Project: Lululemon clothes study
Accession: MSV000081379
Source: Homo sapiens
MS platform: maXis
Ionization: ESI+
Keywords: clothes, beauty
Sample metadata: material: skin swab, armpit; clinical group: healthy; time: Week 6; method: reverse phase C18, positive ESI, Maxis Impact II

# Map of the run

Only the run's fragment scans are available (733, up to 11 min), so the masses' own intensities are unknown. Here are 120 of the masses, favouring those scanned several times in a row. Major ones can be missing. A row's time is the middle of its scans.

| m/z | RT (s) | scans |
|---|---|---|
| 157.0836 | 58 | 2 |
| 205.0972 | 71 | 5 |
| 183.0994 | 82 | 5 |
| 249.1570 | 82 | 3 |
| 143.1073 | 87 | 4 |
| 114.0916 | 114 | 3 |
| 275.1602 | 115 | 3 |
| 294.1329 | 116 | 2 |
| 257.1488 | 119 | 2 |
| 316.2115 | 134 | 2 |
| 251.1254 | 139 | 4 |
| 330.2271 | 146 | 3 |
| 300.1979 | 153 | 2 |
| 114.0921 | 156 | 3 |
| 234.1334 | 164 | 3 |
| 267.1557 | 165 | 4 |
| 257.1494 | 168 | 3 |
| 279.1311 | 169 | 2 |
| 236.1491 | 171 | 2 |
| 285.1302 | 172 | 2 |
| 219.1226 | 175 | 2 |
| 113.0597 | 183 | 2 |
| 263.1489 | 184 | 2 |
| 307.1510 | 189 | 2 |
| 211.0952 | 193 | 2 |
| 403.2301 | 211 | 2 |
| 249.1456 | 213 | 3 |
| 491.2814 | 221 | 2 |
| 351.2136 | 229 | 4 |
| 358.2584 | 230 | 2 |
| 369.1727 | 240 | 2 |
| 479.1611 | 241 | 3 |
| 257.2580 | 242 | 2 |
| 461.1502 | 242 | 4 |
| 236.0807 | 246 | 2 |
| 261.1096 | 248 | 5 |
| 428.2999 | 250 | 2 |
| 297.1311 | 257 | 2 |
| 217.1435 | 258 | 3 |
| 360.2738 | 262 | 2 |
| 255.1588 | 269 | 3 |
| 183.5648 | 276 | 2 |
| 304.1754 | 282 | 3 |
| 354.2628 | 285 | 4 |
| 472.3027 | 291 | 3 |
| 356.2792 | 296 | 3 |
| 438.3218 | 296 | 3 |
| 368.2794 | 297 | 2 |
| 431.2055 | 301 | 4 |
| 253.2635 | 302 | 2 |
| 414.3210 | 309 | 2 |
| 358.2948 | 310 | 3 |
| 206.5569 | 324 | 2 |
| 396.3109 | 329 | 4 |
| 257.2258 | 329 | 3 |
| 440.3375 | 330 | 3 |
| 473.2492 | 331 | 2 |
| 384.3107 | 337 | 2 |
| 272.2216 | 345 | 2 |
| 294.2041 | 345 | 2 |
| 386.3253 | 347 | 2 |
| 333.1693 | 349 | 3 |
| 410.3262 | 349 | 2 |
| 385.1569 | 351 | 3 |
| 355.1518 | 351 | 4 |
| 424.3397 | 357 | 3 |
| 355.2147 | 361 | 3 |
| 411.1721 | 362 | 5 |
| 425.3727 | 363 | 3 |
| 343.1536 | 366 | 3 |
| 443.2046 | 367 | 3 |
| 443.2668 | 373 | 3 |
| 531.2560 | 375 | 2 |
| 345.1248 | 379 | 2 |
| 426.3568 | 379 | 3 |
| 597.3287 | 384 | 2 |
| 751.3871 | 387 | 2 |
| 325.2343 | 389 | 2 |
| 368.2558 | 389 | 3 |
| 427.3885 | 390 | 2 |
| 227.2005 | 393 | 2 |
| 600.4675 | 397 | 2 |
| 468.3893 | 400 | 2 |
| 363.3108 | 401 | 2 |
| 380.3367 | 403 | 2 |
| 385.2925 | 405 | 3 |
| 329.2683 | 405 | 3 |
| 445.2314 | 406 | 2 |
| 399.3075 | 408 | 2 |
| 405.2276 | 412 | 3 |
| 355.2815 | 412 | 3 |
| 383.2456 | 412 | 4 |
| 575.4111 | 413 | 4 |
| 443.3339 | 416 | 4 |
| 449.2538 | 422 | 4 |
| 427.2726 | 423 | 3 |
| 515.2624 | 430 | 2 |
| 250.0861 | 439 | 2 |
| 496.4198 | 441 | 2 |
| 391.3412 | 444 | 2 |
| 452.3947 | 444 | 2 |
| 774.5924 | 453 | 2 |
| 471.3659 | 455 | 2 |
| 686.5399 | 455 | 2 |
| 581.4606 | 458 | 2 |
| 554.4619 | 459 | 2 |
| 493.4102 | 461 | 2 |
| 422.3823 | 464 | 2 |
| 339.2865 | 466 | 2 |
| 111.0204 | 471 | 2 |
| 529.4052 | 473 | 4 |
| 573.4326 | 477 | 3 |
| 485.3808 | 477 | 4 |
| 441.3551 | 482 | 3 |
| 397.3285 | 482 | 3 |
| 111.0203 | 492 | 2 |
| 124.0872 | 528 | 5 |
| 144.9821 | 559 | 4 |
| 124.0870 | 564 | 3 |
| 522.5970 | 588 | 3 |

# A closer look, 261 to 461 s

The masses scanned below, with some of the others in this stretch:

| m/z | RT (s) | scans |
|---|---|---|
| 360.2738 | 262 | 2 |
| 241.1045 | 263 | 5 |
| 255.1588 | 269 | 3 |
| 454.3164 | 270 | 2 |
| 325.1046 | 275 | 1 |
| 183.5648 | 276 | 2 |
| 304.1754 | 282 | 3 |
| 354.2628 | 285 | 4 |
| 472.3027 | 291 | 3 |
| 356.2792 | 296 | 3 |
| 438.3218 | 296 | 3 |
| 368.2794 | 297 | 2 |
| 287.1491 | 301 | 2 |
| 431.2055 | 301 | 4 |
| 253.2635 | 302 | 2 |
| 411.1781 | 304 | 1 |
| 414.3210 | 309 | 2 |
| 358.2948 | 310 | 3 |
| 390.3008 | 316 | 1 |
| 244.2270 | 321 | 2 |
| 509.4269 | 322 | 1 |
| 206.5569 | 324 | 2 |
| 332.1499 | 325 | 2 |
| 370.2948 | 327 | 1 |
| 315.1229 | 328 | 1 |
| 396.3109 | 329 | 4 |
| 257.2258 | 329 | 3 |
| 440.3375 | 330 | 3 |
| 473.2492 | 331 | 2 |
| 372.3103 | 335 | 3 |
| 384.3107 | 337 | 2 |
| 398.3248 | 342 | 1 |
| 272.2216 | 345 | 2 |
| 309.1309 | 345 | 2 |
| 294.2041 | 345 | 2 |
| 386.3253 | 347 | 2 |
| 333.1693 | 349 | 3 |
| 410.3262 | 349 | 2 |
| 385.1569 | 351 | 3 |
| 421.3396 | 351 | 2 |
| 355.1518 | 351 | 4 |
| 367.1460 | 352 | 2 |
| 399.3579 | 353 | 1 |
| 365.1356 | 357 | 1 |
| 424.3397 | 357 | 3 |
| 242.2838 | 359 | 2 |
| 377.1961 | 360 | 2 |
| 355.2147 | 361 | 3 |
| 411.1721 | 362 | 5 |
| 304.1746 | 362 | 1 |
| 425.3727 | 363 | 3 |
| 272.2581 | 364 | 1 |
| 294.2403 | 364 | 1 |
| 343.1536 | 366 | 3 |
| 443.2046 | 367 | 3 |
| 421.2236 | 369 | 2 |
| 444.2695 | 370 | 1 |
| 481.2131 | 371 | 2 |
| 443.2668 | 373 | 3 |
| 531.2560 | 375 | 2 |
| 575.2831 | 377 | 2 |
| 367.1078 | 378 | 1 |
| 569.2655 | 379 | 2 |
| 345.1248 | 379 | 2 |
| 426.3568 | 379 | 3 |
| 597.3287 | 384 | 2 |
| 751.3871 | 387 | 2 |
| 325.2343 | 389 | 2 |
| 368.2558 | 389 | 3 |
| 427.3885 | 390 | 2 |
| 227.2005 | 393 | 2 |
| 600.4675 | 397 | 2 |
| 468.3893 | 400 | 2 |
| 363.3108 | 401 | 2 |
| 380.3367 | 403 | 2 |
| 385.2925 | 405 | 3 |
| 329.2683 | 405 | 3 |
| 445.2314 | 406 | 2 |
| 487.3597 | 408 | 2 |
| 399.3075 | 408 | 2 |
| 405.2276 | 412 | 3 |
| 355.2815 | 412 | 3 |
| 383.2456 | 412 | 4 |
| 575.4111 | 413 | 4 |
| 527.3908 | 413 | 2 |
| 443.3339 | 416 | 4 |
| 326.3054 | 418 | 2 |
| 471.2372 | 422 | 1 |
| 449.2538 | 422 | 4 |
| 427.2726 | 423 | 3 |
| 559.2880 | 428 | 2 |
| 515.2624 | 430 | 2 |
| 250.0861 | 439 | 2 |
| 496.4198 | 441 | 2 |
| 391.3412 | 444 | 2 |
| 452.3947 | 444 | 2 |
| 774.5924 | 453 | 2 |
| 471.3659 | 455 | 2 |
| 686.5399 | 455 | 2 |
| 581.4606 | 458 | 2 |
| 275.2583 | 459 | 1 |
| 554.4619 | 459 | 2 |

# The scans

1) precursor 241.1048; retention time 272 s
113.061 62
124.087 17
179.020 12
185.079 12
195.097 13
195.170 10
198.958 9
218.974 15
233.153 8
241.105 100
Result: Tentative formulas, best first: C12H17O5+, score 0.25. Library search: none.

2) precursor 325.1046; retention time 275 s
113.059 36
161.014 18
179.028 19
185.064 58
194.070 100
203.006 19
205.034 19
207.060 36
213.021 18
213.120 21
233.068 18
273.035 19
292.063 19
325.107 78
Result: Tentative composition C14H22KO6+. Another ion of the same compound would help confirm this. Much of the strong signal is not assigned to this ion.

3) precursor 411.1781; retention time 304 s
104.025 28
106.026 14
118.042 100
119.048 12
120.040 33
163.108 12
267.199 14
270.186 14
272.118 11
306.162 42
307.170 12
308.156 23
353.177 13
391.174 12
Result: Mass differences fit HF to 391.174. Formula: undetermined. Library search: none.

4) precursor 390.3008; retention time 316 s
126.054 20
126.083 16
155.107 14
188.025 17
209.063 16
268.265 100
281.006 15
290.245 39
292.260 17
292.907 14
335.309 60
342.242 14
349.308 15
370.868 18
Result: Tentative composition C24H40NO3+. Much of the strong signal is not assigned to this ion.

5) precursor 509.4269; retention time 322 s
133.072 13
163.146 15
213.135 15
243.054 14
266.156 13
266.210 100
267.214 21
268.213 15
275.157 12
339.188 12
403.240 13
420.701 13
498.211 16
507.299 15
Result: Tentative composition C28H58N2NaO4+. Another ion of the same compound would help confirm this.

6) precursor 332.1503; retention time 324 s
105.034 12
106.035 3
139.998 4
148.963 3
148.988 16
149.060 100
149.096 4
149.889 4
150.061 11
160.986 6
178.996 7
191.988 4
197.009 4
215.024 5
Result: Tentative composition C18H22NO5+.
Peak assignments: 149.060: C9H9O2+; 105.034: C7H5O+

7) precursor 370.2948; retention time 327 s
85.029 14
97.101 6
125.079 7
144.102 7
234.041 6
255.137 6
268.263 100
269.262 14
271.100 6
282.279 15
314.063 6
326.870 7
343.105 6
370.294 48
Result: Tentative composition C21H40NO4+.
Peak assignments: 370.294: C21H40NO4+ (precursor); 282.279: C18H36NO+ (C3H4O3 lost); 268.263: C17H34NO+; 144.102: C7H14NO2+; 97.101: C7H13+; 85.029: C4H5O2+

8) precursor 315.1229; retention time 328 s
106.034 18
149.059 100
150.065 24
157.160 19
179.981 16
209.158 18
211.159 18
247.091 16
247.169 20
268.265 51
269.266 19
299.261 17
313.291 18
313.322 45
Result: Tentative composition C18H19O5+. This scan alone may not settle the call. Much of the strong signal is not assigned to this ion.

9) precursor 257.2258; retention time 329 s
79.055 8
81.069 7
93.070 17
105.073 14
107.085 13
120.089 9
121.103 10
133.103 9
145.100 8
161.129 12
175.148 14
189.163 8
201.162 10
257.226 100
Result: Tentative composition C19H29+.
Peak assignments: 257.226: C19H29+ (precursor); 201.162: C15H21+ (C4H8 lost); 189.163: C14H21+ (C5H8 lost); 175.148: C13H19+ (C6H10 lost); 145.100: C11H13+; 121.103: C9H13+; 107.085: C8H11+; 93.070: C7H9+; 81.069: C6H9+; 79.055: C6H7+
Ranked candidates for C19H28 [M+H]+: C#CCCCC=C(C)C=CC1=C(C)CCCC1(C)C (0.04); C=C(C)C=CC=C(C)C=CC1C(C)=CCCC1(C)C (0.04); C=CC1(C)CCC2C(=CCC3C(=C)CCCC32C)C1 (0.04); none of these (0.88)

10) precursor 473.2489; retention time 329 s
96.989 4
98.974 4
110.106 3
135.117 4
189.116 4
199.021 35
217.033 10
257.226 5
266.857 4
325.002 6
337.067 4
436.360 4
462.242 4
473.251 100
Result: Tentative composition C25H38NaO7+. This scan alone may not settle the call.
Peak assignments: 473.251: C25H38NaO7+ (precursor); 199.021: C6H8NaO6+; 135.117: C10H15+; 96.989: C2H2NaO3+

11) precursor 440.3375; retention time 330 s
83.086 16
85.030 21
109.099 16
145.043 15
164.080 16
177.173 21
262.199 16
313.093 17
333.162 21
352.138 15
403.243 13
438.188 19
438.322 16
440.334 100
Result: Tentative composition C25H46NO5+.

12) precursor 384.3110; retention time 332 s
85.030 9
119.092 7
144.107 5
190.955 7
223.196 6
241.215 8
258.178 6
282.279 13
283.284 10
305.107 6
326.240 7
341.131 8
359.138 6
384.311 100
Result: Composition C22H42NO4+; not identified further. This scan alone may not settle the call.

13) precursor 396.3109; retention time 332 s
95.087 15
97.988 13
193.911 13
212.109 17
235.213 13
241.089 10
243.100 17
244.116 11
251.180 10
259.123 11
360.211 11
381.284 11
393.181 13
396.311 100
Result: Tentative composition C23H42NO4+. This scan alone may not settle the call.

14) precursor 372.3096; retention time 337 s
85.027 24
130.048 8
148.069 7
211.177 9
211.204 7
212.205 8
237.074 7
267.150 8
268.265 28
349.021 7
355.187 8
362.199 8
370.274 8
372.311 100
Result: Tentative composition C21H42NO4+.

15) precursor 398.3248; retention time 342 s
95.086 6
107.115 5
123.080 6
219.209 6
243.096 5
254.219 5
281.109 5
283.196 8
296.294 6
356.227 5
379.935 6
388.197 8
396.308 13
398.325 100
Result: Tentative composition C23H44NO4+. This scan alone may not settle the call.

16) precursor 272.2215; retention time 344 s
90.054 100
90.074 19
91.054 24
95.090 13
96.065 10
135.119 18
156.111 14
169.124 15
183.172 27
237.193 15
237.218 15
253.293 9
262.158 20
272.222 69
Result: C15H30NO3+; most likely C15H29NO3 as [M+H]+. No structure assigned. Likely class: Carboxylic acids and derivatives.
Peak assignments: 272.222: C15H30NO3+ (precursor); 183.172: C12H23O+ (C3H7NO2 lost); 169.124: C10H17O2+; 91.054: C7H7+; 90.054: C3H8NO2+
Ranked candidates for C15H29NO3 [M+H]+: 2-(dodecanoylamino)propanoic acid, CCCCCCCCCCCC(=O)NC(C)C(=O)O (0.17); N-Dodecanoyl-N-methylglycine, CCCCCCCCCCCC(=O)N(C)CC(=O)O (0.05); none of these (0.78)

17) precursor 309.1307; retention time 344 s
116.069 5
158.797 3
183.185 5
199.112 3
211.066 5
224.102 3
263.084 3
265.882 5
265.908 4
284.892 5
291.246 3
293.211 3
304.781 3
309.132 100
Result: Composition C14H22NaO6+; not identified further. Another ion of the same compound would help confirm this.

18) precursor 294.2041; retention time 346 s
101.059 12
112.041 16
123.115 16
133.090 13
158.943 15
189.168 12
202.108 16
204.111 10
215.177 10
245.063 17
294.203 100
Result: Appears at about the same time as scan 16, and the two masses fit one molecule, C15H29NO3, as [M+H]+ there and [M+Na]+ here. That would make the ion C15H29NNaO3+.
Peak assignments: 294.203: C15H29NNaO3+ (precursor); 112.041: C5H6NO2+; 101.059: C5H9O2+

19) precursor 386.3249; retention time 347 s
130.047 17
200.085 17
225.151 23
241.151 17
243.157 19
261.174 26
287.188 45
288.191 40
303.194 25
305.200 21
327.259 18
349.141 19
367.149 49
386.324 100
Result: Tentative composition C22H44NO4+. This scan alone may not settle the call. Much of the strong signal is not assigned to this ion.

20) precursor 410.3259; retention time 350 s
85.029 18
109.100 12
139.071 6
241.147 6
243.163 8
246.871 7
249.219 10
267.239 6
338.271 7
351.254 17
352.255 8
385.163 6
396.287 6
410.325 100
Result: Tentative composition C24H44NO4+.

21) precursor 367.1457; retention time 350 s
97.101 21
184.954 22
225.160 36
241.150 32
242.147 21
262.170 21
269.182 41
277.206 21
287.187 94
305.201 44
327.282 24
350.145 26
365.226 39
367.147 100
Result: Mass differences fit SO3 to 287.187. Small ions: 97.101 C7H13+. Formula: undetermined. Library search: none.

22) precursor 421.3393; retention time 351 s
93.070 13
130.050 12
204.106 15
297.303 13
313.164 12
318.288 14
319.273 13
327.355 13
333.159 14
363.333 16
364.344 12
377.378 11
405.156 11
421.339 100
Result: Composition C23H46N2NaO3+; not identified further. Another ion of the same compound would help confirm this.

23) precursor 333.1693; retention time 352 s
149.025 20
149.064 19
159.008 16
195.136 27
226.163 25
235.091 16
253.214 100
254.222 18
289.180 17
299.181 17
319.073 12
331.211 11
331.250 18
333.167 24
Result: [M+Na]+ of C14H30O5S; a weak lead is C12-ae1s (tentative), CCCCCCCCCCCCOCCOS(=O)(=O)O or something close to it. Likely class: Organic sulfuric acids and derivatives. This scan alone may not settle the call.
Peak assignments: 299.181: C14H28NaO5+ (H2S lost); 253.214: C14H30NaO2+ (SO3 lost); 149.064: C6H13O2S+

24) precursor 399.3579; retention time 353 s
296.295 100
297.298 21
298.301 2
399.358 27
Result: [M+H]+ of C23H46N2O3; probably pendecamaine, CCCCCCCCCCCCCCCC(=O)NCCC[N+](C)(C)CC(=O)[O-] or a near isomer.
Peak assignments: 399.358: C23H47N2O3+ (precursor); 296.295: C19H38NO+

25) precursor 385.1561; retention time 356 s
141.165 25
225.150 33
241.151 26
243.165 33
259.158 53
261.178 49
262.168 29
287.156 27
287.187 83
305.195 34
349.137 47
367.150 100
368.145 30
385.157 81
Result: Mass differences fit 2 H2O to 349.137. Small ions: 141.165 C10H21+. Formula: undetermined. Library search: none.

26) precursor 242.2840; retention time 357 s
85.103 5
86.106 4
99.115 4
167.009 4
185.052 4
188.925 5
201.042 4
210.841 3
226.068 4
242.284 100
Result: Composition C16H36N+; not identified further.

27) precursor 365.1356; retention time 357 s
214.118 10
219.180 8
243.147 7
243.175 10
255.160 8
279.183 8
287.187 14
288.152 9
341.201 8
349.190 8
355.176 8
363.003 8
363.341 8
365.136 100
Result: Composition C20H22NaO5+; not identified further. Another ion of the same compound would help confirm this.

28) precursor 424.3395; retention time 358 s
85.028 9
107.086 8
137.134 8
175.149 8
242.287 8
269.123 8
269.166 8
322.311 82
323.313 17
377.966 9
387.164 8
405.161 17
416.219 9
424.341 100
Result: Small ions: 137.134 C10H17+, 107.086 C8H11+. Tentative formulas, best first: C25H46NO4+, score 0.38. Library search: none.

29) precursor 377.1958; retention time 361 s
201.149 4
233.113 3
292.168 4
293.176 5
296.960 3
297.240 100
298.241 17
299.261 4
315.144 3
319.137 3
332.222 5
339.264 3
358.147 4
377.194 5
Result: C16H34NaO6S+; most likely C16H34O6S as [M+Na]+. No structure assigned. This scan alone may not settle the call.
Peak assignments: 377.194: C16H34NaO6S+ (precursor); 297.240: C16H34NaO3+ (SO3 lost); 293.176: C14H29O4S+ (C2H5NaO2 lost); 201.149: C11H21O3+
Ranked candidates for C16H34O6S [M+Na]+: 2-(2-dodecoxyethoxy)ethyl hydrogen sulfate, CCCCCCCCCCCCOCCOCCOS(=O)(=O)O (0.42); none of these (0.58)

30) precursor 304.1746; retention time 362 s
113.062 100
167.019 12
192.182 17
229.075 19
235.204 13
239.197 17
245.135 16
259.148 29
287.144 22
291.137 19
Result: Tentative composition C14H26NO6+. This scan alone may not settle the call. Much of the strong signal is not assigned to this ion.

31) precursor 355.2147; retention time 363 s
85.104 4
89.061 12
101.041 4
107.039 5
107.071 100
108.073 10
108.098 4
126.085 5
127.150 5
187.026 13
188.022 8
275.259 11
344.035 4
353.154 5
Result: Comes out with scan 29, and together they fit one molecule, C16H34O6S, as [M+Na]+ there and [M+H]+ here. The ion is then C16H35O6S+.
Peak assignments: 275.259: C16H35O3+ (SO3 lost); 127.150: C9H19+; 107.071: C4H11O3+; 89.061: C4H9O2+

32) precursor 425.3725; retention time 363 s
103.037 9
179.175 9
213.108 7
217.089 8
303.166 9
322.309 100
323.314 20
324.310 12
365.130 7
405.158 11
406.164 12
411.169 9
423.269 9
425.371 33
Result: Tentative composition C25H49N2O3+.
Peak assignments: 425.371: C25H49N2O3+ (precursor); 322.309: C21H40NO+
Ranked candidates for C25H48N2O3 [M+H]+: CCCCCCCCC=CCCCCCCCC(=O)NCCC[N+](C)(C)CC(=O)[O-] (0.45); none of these (0.55)

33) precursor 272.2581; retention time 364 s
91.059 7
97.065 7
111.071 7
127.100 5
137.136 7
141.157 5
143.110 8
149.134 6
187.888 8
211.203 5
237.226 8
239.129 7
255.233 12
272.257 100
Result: C16H34NO2+; most likely C16H33NO2 as [M+H]+. No structure assigned.

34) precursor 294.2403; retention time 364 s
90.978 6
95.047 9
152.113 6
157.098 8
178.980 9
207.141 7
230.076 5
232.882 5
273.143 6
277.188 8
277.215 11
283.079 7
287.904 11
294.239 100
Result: Appears at about the same time as scan 33, and the two masses fit one molecule, C16H33NO2, as [M+H]+ there and [M+Na]+ here. That would make the ion C16H33NNaO2+.

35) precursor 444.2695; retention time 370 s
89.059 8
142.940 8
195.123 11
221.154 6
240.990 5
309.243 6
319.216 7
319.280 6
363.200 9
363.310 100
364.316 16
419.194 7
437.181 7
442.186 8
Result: Tentative composition C20H43O8S+. The selected precursor is its M+1 isotope peak.

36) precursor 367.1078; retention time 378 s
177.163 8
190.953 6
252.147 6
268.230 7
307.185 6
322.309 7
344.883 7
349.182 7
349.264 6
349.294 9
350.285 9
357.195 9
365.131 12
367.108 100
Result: Tentative composition C20H21ClNaO3+. Another ion of the same compound would help confirm this.

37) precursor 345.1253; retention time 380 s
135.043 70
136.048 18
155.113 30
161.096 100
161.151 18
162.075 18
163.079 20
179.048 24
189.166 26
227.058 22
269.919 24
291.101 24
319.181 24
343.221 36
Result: Tentative composition C20H22ClO3+. This scan alone may not settle the call. Much of the strong signal is not assigned to this ion.

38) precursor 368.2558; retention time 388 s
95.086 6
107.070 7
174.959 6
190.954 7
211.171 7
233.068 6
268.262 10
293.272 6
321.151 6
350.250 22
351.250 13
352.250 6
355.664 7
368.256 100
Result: Small ions: 107.070 C4H11O3+, 95.086 C7H11+. Formula: undetermined. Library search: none.

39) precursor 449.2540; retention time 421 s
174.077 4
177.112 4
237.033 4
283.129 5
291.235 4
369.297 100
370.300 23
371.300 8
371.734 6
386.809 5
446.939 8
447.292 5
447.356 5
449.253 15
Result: [M+Na]+ of C20H42O7S; probably 2-[2-(2-tetradecoxyethoxy)ethoxy]ethyl hydrogen sulfate, CCCCCCCCCCCCCCOCCOCCOCCOS(=O)(=O)O or a near isomer. Likely class: Organic sulfuric acids and derivatives.
Peak assignments: 449.253: C20H42NaO7S+ (precursor); 369.297: C20H42NaO4+ (SO3 lost); 177.112: C8H17O4+

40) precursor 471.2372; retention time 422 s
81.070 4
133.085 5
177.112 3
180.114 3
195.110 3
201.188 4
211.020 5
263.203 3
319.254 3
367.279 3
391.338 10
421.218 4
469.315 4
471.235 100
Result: Appears at about the same time as scan 39, and together they fit one molecule, C20H42O7S, as [M+Na]+ there and [M+2Na-H]+ here. Without that clue: Small ions: 81.070 C6H9+. Formula: undetermined. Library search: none.

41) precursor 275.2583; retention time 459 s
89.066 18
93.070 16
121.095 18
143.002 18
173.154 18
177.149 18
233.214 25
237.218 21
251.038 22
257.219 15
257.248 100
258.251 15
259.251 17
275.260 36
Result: Composition C16H35O3+; not identified further. This scan alone may not settle the call.
Peak assignments: 275.260: C16H35O3+ (precursor); 257.248: C16H33O2+ (H2O lost); 233.214: C13H29O3+ (C3H6 lost); 177.149: C9H21O3+ (C7H14 lost); 173.154: C10H21O2+; 93.070: C7H9+

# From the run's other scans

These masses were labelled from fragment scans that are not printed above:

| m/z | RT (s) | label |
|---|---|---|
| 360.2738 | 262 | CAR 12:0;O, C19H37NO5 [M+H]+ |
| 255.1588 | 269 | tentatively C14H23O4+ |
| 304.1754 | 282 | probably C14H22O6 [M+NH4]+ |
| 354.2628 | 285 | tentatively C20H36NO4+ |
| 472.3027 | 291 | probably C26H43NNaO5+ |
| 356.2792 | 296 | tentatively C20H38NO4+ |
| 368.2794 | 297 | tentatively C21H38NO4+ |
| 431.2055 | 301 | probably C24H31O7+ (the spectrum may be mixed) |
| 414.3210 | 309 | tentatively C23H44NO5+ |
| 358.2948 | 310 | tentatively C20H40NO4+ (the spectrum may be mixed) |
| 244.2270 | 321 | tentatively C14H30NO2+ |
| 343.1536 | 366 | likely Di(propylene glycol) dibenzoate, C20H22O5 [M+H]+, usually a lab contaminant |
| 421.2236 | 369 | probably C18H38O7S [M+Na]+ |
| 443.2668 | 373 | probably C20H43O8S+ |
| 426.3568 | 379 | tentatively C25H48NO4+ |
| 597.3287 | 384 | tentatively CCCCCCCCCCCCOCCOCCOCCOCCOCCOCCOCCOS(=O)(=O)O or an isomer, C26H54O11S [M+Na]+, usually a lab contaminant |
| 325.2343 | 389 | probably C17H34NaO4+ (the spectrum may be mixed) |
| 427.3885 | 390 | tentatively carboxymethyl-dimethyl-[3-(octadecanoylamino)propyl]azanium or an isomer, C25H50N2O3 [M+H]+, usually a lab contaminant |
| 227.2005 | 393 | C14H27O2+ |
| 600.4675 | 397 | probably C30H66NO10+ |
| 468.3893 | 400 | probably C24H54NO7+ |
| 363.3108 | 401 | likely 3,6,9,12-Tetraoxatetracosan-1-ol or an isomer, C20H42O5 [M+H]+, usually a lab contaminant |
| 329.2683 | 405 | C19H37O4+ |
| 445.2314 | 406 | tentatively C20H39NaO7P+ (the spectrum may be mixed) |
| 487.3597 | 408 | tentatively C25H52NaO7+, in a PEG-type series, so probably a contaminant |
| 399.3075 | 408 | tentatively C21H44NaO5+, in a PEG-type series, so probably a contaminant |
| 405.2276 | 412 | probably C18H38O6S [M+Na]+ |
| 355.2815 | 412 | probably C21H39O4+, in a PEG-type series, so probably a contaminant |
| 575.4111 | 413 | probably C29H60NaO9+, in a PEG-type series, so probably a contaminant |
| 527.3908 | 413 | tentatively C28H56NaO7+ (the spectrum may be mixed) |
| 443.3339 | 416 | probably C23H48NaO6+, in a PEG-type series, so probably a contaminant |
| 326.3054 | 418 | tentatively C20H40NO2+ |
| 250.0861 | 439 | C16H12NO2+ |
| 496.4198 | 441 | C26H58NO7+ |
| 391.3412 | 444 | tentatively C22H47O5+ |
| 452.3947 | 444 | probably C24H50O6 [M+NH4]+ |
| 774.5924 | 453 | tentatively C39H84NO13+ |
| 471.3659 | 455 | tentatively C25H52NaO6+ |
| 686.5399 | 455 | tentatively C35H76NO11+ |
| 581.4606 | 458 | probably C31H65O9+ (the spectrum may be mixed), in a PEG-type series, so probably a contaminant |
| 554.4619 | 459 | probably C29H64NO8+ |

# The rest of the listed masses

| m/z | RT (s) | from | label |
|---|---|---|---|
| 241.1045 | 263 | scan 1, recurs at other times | unknown (perhaps background, or a peak's tail) |
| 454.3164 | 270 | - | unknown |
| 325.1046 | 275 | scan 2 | tentatively C14H22KO6+ (the spectrum may be mixed) |
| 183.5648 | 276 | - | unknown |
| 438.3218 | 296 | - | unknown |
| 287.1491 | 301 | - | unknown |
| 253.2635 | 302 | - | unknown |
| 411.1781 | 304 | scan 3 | unknown |
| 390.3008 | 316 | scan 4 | tentatively C24H40NO3+ (the spectrum may be mixed) |
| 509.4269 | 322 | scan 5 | tentatively C28H58N2NaO4+ |
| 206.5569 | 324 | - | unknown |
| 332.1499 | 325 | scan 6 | tentatively C18H22NO5+ |
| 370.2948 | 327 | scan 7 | tentatively C21H40NO4+ |
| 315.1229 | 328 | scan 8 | tentatively C18H19O5+ (the spectrum may be mixed) |
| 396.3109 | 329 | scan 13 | tentatively C23H42NO4+ |
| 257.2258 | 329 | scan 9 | tentatively C19H29+ |
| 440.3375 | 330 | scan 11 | tentatively C25H46NO5+ |
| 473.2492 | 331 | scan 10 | tentatively C25H38NaO7+ |
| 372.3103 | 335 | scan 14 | tentatively C21H42NO4+ |
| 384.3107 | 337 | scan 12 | probably C22H42NO4+ |
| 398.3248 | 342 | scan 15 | tentatively C23H44NO4+ |
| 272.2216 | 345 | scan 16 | probably C15H29NO3 [M+H]+ |
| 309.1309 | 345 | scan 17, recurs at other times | probably C14H22NaO6+ (perhaps background, or a peak's tail) |
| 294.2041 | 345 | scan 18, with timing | probably [M+Na]+ of the molecule that gives 272.2216 (C15H29NO3) |
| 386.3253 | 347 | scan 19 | tentatively C22H44NO4+ (the spectrum may be mixed) |
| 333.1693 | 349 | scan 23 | tentatively C12-ae1s (tentative) or an isomer, C14H30O5S [M+Na]+, usually a lab contaminant |
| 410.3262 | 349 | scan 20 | tentatively C24H44NO4+ |
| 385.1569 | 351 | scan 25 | unknown |
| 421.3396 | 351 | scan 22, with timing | probably [M+Na]+ of the molecule that gives 399.3579 (likely pendecamaine or an isomer), usually a lab contaminant |
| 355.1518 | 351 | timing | probably [M+2Na-H]+ of the molecule that gives 333.1693 (tentatively C12-ae1s (tentative) or an isomer), usually a lab contaminant |
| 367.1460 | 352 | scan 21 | unknown |
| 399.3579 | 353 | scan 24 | likely pendecamaine or an isomer, C23H46N2O3 [M+H]+, usually a lab contaminant |
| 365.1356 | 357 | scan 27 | probably C20H22NaO5+ |
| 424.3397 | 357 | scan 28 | unknown |
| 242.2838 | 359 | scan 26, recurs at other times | probably C16H36N+ (perhaps background, or a peak's tail) |
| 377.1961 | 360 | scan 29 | probably C16H34O6S [M+Na]+ |
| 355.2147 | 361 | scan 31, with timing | probably [M+H]+ of the molecule that gives 377.1961 (C16H34O6S) |
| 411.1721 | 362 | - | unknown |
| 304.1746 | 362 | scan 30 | tentatively C14H26NO6+ (the spectrum may be mixed) |
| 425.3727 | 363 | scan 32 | tentatively C25H49N2O3+ |
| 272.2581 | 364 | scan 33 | probably C16H33NO2 [M+H]+ |
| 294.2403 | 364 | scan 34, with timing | probably [M+Na]+ of the molecule that gives 272.2581 (C16H33NO2) |
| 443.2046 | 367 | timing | probably [M+2Na-H]+ of the molecule that gives 421.2236 (C18H38O7S) |
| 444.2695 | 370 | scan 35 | perhaps an isotope peak of C20H43O8S+ |
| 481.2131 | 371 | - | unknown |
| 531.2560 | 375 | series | probably an ethoxylated polymer, in a series with steps of C2H4O |
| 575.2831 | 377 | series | probably an ethoxylated polymer, in a series with steps of C2H4O |
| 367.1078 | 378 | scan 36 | tentatively C20H21ClNaO3+ |
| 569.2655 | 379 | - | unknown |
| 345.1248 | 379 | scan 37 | tentatively C20H22ClO3+ (the spectrum may be mixed) |
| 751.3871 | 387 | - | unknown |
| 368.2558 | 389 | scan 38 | unknown |
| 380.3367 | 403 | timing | probably [M+NH4]+ of the molecule that gives 363.3108 (likely 3,6,9,12-Tetraoxatetracosan-1-ol or an isomer), usually a lab contaminant |
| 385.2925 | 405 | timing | probably [M+Na]+ of the molecule that gives 363.3108 (likely 3,6,9,12-Tetraoxatetracosan-1-ol or an isomer), usually a lab contaminant |
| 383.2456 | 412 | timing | probably [M+H]+ of the molecule that gives 405.2276 (C18H38O6S) |
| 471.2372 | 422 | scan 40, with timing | probably [M+2Na-H]+ of the molecule that gives 449.2538 (C20H42O7S), usually a lab contaminant |
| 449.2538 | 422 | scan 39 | likely 2-[2-(2-tetradecoxyethoxy)ethoxy]ethyl hydrogen sulfate or an isomer, C20H42O7S [M+Na]+, usually a lab contaminant |
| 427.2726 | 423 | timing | probably [M+H]+ of the molecule that gives 449.2538 (C20H42O7S), usually a lab contaminant |
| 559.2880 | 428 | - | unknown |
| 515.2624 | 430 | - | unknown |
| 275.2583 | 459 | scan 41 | probably C16H35O3+ |

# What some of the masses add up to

- At 345 s, 2 masses probably come from one molecule, C15H29NO3: 272.2216 [M+H]+ and 294.2041 [M+Na]+.
- At 349 s, 2 masses probably come from one molecule, tentatively C12-ae1s (tentative) or an isomer (C14H30O5S), usually a lab contaminant: 333.1693 [M+Na]+ and 355.1518 [M+2Na-H]+.
- At 353 s, 2 masses probably come from one molecule, likely pendecamaine or an isomer (C23H46N2O3), usually a lab contaminant: 399.3579 [M+H]+ and 421.3396 [M+Na]+.
- At 360 s, 2 masses probably come from one molecule, C16H34O6S: 377.1961 [M+Na]+ and 355.2147 [M+H]+.
- At 364 s, 2 masses probably come from one molecule, C16H33NO2: 272.2581 [M+H]+ and 294.2403 [M+Na]+.
- At 369 s, 2 masses probably come from one molecule, C18H38O7S: 421.2236 [M+Na]+ and 443.2046 [M+2Na-H]+.
- At 401 s, 3 masses probably come from one molecule, likely 3,6,9,12-Tetraoxatetracosan-1-ol or an isomer (C20H42O5), usually a lab contaminant: 363.3108 [M+H]+, 385.2925 [M+Na]+ and 380.3367 [M+NH4]+.
- At 412 s, 2 masses probably come from one molecule, C18H38O6S: 405.2276 [M+Na]+ and 383.2456 [M+H]+.
- At 422 s, 3 masses probably come from one molecule, likely 2-[2-(2-tetradecoxyethoxy)ethoxy]ethyl hydrogen sulfate or an isomer (C20H42O7S), usually a lab contaminant: 449.2538 [M+Na]+, 427.2726 [M+H]+ and 471.2372 [M+2Na-H]+.